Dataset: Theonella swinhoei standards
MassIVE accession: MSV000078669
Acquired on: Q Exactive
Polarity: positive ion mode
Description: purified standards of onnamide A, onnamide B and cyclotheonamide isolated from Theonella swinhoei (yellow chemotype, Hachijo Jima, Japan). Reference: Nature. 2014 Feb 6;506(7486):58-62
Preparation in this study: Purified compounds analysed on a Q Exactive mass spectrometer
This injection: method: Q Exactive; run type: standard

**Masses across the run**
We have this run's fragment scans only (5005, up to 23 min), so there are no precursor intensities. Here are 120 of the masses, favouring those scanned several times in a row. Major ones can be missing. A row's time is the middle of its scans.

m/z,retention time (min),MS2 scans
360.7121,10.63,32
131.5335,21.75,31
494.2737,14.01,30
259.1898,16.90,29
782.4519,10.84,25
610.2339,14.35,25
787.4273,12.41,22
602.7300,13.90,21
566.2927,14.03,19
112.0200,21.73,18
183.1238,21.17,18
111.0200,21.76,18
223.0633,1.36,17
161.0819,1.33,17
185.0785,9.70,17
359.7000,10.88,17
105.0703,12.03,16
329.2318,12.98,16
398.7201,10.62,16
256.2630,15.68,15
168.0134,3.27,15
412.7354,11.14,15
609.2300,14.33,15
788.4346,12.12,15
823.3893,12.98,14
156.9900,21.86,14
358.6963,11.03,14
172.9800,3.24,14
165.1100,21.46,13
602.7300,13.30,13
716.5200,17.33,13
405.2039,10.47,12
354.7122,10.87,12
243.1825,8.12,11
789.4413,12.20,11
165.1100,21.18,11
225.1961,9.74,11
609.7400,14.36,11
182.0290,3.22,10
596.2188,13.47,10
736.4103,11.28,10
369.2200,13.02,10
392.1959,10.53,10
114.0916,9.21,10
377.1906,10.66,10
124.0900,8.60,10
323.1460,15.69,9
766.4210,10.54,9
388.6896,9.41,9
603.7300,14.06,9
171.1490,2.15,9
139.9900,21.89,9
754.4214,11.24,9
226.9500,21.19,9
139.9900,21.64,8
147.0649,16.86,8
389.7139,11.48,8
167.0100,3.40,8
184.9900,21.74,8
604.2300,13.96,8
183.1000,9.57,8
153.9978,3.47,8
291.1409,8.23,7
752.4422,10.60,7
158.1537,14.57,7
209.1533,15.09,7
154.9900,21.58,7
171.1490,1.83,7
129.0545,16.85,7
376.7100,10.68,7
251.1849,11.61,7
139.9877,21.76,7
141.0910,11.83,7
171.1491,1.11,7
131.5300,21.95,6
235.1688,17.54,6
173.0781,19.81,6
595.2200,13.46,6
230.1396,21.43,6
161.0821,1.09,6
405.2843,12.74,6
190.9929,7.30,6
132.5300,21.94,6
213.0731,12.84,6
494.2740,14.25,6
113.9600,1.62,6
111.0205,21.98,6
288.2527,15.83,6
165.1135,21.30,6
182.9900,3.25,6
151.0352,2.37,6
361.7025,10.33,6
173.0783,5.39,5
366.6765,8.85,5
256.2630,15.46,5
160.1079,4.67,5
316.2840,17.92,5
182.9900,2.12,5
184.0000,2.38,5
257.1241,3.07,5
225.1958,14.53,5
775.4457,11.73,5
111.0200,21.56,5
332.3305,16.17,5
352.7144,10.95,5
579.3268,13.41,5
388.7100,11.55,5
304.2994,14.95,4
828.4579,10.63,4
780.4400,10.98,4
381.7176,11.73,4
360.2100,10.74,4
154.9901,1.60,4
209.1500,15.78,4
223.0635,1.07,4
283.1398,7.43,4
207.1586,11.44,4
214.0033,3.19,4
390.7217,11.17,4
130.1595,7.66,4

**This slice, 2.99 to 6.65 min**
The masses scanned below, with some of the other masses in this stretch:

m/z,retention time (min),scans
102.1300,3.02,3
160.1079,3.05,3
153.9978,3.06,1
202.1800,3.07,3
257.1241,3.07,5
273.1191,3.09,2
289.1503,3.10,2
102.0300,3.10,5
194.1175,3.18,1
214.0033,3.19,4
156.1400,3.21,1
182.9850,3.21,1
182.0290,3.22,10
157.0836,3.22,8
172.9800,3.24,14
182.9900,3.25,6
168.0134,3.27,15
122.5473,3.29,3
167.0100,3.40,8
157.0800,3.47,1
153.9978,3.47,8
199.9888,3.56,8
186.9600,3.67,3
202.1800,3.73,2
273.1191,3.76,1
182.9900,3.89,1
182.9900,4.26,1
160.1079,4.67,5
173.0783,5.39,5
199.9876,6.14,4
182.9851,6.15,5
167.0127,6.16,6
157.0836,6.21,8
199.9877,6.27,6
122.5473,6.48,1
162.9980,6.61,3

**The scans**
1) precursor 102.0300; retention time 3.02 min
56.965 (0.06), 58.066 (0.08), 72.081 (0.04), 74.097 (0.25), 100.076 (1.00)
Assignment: No confident match or formula.

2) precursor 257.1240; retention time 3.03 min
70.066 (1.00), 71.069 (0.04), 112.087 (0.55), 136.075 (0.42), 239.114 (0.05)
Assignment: C10H17N4O4+; most likely C10H16N4O4 as [M+H]+. No structure assigned. Estimated probability 0.85. Likely class: Carboxylic acids and derivatives.
Peak assignments:
- 239.114 C10H15N4O3+ (H2O lost)
- 136.075 C8H10NO+
- 112.087 C5H10N3+
- 70.066 C4H8N+

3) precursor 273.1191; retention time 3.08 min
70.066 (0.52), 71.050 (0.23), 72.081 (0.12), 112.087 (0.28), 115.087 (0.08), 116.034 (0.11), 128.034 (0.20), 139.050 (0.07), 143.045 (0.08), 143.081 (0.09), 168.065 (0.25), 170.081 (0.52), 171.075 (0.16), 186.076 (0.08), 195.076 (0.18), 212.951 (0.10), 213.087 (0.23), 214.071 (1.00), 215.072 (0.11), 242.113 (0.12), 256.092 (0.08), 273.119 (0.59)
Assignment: C10H17N4O5+; most likely C10H16N4O5 as [M+H]+. No structure assigned. Estimated probability 0.91. Likely class: Carboxylic acids and derivatives.
Peak assignments:
- 273.119 precursor
- 214.071 C9H12NO5+ (CH5N3 lost)
- 213.087 C9H13N2O4+ (CH4N2O lost)
- 195.076 C9H11N2O3+ (CH6N2O2 lost)
- 170.081 C8H12NO3+
- 168.065 C8H10NO3+
- 143.081 C6H11N2O2+
- 143.045 C5H7N2O3+
- 139.050 C6H7N2O2+
- 128.034 C5H6NO3+
- 116.034 C4H6NO3+
- 115.087 C5H11N2O+
- 112.087 C5H10N3+
- 72.081 C4H10N+
- 71.050 C4H7O+
- 70.066 C4H8N+

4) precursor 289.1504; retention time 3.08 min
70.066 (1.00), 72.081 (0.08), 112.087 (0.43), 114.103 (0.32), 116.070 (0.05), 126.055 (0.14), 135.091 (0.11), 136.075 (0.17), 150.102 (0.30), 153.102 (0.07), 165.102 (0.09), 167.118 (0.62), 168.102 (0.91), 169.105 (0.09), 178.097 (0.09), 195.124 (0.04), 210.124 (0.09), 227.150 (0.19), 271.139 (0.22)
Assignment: C11H21N4O5+; most likely C11H20N4O5 as [M+H]+. No structure assigned. Estimated probability 0.84. Likely class: Carboxylic acids and derivatives.
Peak assignments:
- 210.124 C10H16N3O2+ (CH5NO3 lost)
- 178.097 C9H12N3O+
- 168.102 C9H14NO2+
- 167.118 C9H15N2O+
- 165.102 C9H13N2O+
- 150.102 C8H12N3+
- 136.075 C8H10NO+
- 135.091 C8H11N2+
- 126.055 C6H8NO2+
- 116.070 C5H10NO2+
- 114.103 C5H12N3+
- 112.087 C5H10N3+
- 72.081 C4H10N+
- 70.066 C4H8N+

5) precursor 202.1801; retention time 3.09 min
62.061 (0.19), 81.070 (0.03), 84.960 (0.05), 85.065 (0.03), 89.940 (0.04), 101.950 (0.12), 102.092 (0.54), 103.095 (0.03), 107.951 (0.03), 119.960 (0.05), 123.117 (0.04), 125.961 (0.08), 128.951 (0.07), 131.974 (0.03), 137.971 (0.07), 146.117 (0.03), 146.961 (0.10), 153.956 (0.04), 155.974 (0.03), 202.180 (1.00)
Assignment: Likely 4-Hydroxy-1-(2-hydroxyethyl)-2,2,6,6-tetramethylpiperidine, CC1(C)CC(O)CC(C)(C)N1CCO (C11H23NO2, [M+H]+). Estimated probability 0.73. Likely class: Piperidines. A better scan would help confirm this.
Peak assignments:
- 202.180 precursor
- 146.117 C7H16NO2+ (C4H8 lost)
- 123.117 C9H15+
- 102.092 C5H12NO+
- 85.065 C5H9O+
- 81.070 C6H9+
- 62.061 C2H8NO+
Candidates for C11H23NO2 [M+H]+, with the chance of each:
- 4-Hydroxy-1-(2-hydroxyethyl)-2,2,6,6-tetramethylpiperidine, CC1(C)CC(O)CC(C)(C)N1CCO, p=73%
- 1-(2-hydroxyethyl)-2,2,5,6-tetramethylpiperidin-4-ol, CC1C(O)CC(C)(C)N(CCO)C1C, p=4%
- 1-(2-hydroxyethyl)-2,2,5,5-tetramethylpiperidin-4-ol, CC1(C)CN(CCO)C(C)(C)CC1O, p=3%
- something else, p=20%

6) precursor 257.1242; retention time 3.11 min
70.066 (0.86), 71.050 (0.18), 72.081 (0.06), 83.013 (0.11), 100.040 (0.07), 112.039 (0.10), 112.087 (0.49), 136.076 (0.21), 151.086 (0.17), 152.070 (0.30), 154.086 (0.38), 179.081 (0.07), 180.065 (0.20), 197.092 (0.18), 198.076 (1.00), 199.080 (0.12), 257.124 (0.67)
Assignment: C10H17N4O4+; most likely C10H16N4O4 as [M+H]+. No structure assigned. Estimated probability 0.94. Likely class: Carboxylic acids and derivatives.
Peak assignments:
- 257.124 precursor
- 198.076 C9H12NO4+ (CH5N3 lost)
- 197.092 C9H13N2O3+ (CH4N2O lost)
- 180.065 C9H10NO3+ (CH7N3O lost)
- 179.081 C9H11N2O2+ (CH6N2O2 lost)
- 154.086 C8H12NO2+
- 152.070 C8H10NO2+
- 151.086 C8H11N2O+
- 136.076 C8H10NO+
- 112.087 C5H10N3+
- 112.039 C5H6NO2+
- 100.040 C4H6NO2+
- 83.013 C4H3O2+
- 72.081 C4H10N+
- 71.050 C4H7O+
- 70.066 C4H8N+

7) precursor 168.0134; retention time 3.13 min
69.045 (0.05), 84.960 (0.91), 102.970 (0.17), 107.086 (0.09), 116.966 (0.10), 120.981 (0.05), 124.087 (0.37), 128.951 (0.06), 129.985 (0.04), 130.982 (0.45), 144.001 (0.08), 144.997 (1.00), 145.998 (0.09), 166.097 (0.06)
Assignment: Unassigned.

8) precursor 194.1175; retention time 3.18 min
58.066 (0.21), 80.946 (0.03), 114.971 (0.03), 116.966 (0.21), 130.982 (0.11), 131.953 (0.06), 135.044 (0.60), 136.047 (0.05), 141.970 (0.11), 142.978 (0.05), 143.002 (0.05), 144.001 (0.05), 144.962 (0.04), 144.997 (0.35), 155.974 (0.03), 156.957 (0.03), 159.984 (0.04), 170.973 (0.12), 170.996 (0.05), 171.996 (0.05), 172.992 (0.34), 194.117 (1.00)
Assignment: Tentative composition C11H16NO2+.

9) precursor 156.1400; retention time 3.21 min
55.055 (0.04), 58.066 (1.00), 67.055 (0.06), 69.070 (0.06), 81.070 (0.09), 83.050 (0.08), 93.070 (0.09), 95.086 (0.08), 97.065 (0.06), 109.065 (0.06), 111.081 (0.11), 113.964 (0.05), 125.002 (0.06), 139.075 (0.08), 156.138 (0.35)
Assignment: Tentative composition C9H18NO+. Estimated probability 0.80.
Peak assignments:
- 156.138 precursor
- 111.081 C7H11O+ (C2H7N lost)
- 97.065 C6H9O+ (C3H9N lost)
- 95.086 C7H11+ (C2H7NO lost)
- 93.070 C7H9+
- 83.050 C5H7O+ (C4H11N lost)
- 81.070 C6H9+ (C3H9NO lost)
- 69.070 C5H9+ (C4H9NO lost)
- 67.055 C5H7+ (C4H11NO lost)
- 58.066 C3H8N+ (C6H10O lost)
- 55.055 C4H7+

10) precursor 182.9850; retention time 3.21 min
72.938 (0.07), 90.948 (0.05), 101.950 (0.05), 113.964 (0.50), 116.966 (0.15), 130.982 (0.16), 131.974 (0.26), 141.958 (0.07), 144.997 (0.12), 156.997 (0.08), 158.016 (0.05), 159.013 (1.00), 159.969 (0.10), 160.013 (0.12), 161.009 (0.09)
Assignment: Likely inorganic or metal-containing ion. Estimated probability 0.80.

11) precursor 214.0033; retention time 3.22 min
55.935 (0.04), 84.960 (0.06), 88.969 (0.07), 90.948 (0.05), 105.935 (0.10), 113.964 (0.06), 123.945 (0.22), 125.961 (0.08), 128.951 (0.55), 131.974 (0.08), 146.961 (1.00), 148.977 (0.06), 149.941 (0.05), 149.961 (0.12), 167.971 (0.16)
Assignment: Likely inorganic or metal-containing ion. Estimated probability 0.80.

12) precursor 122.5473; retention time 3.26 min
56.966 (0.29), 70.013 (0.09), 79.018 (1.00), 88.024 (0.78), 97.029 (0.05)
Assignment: Not annotated.

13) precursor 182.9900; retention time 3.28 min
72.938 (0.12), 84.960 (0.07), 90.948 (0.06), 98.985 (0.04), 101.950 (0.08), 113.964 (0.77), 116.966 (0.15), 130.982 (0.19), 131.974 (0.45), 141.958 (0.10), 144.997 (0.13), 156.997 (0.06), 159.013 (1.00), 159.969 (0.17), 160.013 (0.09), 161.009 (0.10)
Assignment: Likely inorganic or metal-containing ion. Estimated probability 0.80.

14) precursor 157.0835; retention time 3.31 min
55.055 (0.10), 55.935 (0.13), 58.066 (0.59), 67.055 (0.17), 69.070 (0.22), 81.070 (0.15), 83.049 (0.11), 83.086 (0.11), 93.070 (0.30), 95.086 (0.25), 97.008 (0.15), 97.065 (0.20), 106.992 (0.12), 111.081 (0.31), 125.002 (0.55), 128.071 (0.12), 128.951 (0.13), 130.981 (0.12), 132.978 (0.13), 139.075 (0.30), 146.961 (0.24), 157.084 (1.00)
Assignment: Tentative composition C6H14NaO3+. The call may need more than this one scan.

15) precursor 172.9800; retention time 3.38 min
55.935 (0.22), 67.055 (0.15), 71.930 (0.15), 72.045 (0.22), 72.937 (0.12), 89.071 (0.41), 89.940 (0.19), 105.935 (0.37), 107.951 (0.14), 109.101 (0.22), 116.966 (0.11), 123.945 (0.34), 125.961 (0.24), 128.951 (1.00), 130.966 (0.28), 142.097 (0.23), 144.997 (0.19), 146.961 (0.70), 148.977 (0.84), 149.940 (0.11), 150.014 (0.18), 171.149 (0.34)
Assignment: Likely inorganic or metal-containing ion. Estimated probability 0.80.

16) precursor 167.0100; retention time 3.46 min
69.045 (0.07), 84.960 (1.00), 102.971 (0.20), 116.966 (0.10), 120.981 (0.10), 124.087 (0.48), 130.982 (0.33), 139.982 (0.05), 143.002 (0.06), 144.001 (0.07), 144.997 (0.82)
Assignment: Likely inorganic or metal-containing ion. Estimated probability 0.80.

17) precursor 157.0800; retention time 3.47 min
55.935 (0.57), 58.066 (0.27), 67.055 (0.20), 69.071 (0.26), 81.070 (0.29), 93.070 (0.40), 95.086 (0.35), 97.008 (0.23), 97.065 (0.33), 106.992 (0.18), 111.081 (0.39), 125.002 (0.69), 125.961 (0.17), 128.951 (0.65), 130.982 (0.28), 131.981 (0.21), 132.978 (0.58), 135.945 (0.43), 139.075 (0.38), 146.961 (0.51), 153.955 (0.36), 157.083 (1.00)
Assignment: By mass alone: 95.086 C7H11+, 93.070 C7H9+, 81.070 C6H9+, 69.071 C5H9+, 67.055 C5H7+, 58.066 C3H8N+.

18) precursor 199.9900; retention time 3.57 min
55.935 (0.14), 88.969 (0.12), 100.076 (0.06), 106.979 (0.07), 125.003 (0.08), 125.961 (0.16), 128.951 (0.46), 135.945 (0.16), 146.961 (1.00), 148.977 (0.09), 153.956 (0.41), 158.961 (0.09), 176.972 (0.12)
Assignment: Likely inorganic or metal-containing ion. Estimated probability 0.80.

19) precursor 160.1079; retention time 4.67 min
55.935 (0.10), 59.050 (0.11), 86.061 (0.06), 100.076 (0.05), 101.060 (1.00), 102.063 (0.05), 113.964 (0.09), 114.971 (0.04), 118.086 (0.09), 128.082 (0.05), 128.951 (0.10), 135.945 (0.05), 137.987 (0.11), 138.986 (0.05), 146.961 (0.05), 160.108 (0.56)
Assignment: C6H14N3O2+; most likely C6H13N3O2 as [M+H]+. No structure assigned. Estimated probability 0.99. Likely class: Carboxylic acids and derivatives.
Peak assignments:
- 160.108 precursor
- 128.082 C5H10N3O+ (CH4O lost)
- 118.086 C5H12NO2+ (CH2N2 lost)
- 101.060 C5H9O2+ (CH5N3 lost)
- 100.076 C5H10NO+ (CH4N2O lost)
- 86.061 C4H8NO+ (C2H6N2O lost)
- 59.050 C3H7O+
Candidates for C6H13N3O2 [M+H]+, with the chance of each:
- Guanidinobutyric acid methyl ester, COC(=O)CCCNC(=N)N, p=14%
- something else, p=86%

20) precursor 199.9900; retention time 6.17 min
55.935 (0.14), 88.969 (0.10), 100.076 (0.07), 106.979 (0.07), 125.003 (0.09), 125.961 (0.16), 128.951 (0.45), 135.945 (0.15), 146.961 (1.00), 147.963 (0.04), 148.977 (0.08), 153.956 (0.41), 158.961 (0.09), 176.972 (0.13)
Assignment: Likely inorganic or metal-containing ion. Estimated probability 0.80.

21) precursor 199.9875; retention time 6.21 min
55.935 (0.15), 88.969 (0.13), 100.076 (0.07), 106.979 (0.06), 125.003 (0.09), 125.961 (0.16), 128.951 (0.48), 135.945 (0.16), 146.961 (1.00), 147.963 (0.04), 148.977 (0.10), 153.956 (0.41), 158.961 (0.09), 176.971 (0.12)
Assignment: Likely inorganic or metal-containing ion. Estimated probability 0.80.

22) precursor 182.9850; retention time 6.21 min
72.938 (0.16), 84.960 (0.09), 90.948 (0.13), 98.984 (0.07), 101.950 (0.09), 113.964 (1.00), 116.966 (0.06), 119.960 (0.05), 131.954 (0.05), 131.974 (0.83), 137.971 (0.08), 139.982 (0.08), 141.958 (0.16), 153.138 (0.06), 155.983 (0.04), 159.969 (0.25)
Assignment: Likely inorganic or metal-containing ion. Estimated probability 0.80.

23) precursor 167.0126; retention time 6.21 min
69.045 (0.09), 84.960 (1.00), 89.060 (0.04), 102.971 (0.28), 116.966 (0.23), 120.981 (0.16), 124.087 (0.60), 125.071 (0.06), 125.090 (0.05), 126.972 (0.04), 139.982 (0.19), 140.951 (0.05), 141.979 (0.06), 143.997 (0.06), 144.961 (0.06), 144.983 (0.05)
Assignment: Likely inorganic or metal-containing ion. Estimated probability 0.80.

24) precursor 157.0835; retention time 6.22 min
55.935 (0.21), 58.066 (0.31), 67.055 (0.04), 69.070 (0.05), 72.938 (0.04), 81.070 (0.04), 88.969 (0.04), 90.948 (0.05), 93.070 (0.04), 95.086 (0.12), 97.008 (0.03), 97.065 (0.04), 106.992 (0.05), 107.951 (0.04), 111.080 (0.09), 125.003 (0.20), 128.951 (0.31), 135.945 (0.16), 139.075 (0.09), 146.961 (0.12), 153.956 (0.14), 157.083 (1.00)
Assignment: Tentative composition C6H14NaO3+. The call may need more than this one scan. Much of the strong signal is not assigned to this ion.

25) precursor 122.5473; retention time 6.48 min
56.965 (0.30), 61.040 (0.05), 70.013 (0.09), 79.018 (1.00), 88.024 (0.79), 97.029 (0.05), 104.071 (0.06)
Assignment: No confident match or formula.

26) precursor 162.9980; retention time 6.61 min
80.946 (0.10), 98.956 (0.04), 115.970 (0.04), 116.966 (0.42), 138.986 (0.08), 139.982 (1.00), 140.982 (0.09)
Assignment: Likely inorganic or metal-containing ion. Estimated probability 0.80.

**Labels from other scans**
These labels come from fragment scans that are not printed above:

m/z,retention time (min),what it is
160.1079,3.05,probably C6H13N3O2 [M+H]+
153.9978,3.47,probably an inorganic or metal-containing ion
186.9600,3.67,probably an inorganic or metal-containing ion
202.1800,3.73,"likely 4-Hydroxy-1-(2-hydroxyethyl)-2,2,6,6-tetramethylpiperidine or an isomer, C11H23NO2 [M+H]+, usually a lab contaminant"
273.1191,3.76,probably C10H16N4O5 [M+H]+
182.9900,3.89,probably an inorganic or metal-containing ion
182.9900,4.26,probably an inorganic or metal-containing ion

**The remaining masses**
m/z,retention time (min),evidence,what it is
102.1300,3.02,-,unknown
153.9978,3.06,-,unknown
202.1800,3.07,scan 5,"likely 4-Hydroxy-1-(2-hydroxyethyl)-2,2,6,6-tetramethylpiperidine, C11H23NO2 [M+H]+, usually a lab contaminant"
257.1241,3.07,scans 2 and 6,probably C10H16N4O4 [M+H]+
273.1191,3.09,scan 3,probably C10H16N4O5 [M+H]+
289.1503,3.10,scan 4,probably C11H20N4O5 [M+H]+
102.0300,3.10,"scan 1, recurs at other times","unknown (perhaps background, or a peak's tail)"
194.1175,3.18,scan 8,tentatively C11H16NO2+
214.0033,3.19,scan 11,probably an inorganic or metal-containing ion
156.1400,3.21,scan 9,tentatively C9H18NO+
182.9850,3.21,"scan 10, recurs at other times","probably an inorganic or metal-containing ion (perhaps background, or a peak's tail)"
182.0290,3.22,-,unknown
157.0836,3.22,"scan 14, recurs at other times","tentatively C6H14NaO3+ (perhaps background, or a peak's tail)"
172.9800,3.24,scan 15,probably an inorganic or metal-containing ion
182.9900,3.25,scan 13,probably an inorganic or metal-containing ion
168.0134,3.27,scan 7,unknown
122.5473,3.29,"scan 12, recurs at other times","unknown (perhaps background, or a peak's tail)"
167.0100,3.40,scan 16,probably an inorganic or metal-containing ion
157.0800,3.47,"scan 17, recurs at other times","unknown (perhaps background, or a peak's tail)"
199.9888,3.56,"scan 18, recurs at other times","probably an inorganic or metal-containing ion (perhaps background, or a peak's tail)"
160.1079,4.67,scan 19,probably C6H13N3O2 [M+H]+
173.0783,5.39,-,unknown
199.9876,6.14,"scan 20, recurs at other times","probably an inorganic or metal-containing ion (perhaps background, or a peak's tail)"
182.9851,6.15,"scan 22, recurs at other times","probably an inorganic or metal-containing ion (perhaps background, or a peak's tail)"
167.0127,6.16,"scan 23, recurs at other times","probably an inorganic or metal-containing ion (perhaps background, or a peak's tail)"
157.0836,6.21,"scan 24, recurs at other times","tentatively C6H14NaO3+ (the spectrum may be mixed) (perhaps background, or a peak's tail)"
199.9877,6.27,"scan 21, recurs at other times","probably an inorganic or metal-containing ion (perhaps background, or a peak's tail)"
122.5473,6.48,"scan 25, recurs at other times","unknown (perhaps background, or a peak's tail)"
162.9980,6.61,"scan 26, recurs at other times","probably an inorganic or metal-containing ion (perhaps background, or a peak's tail)"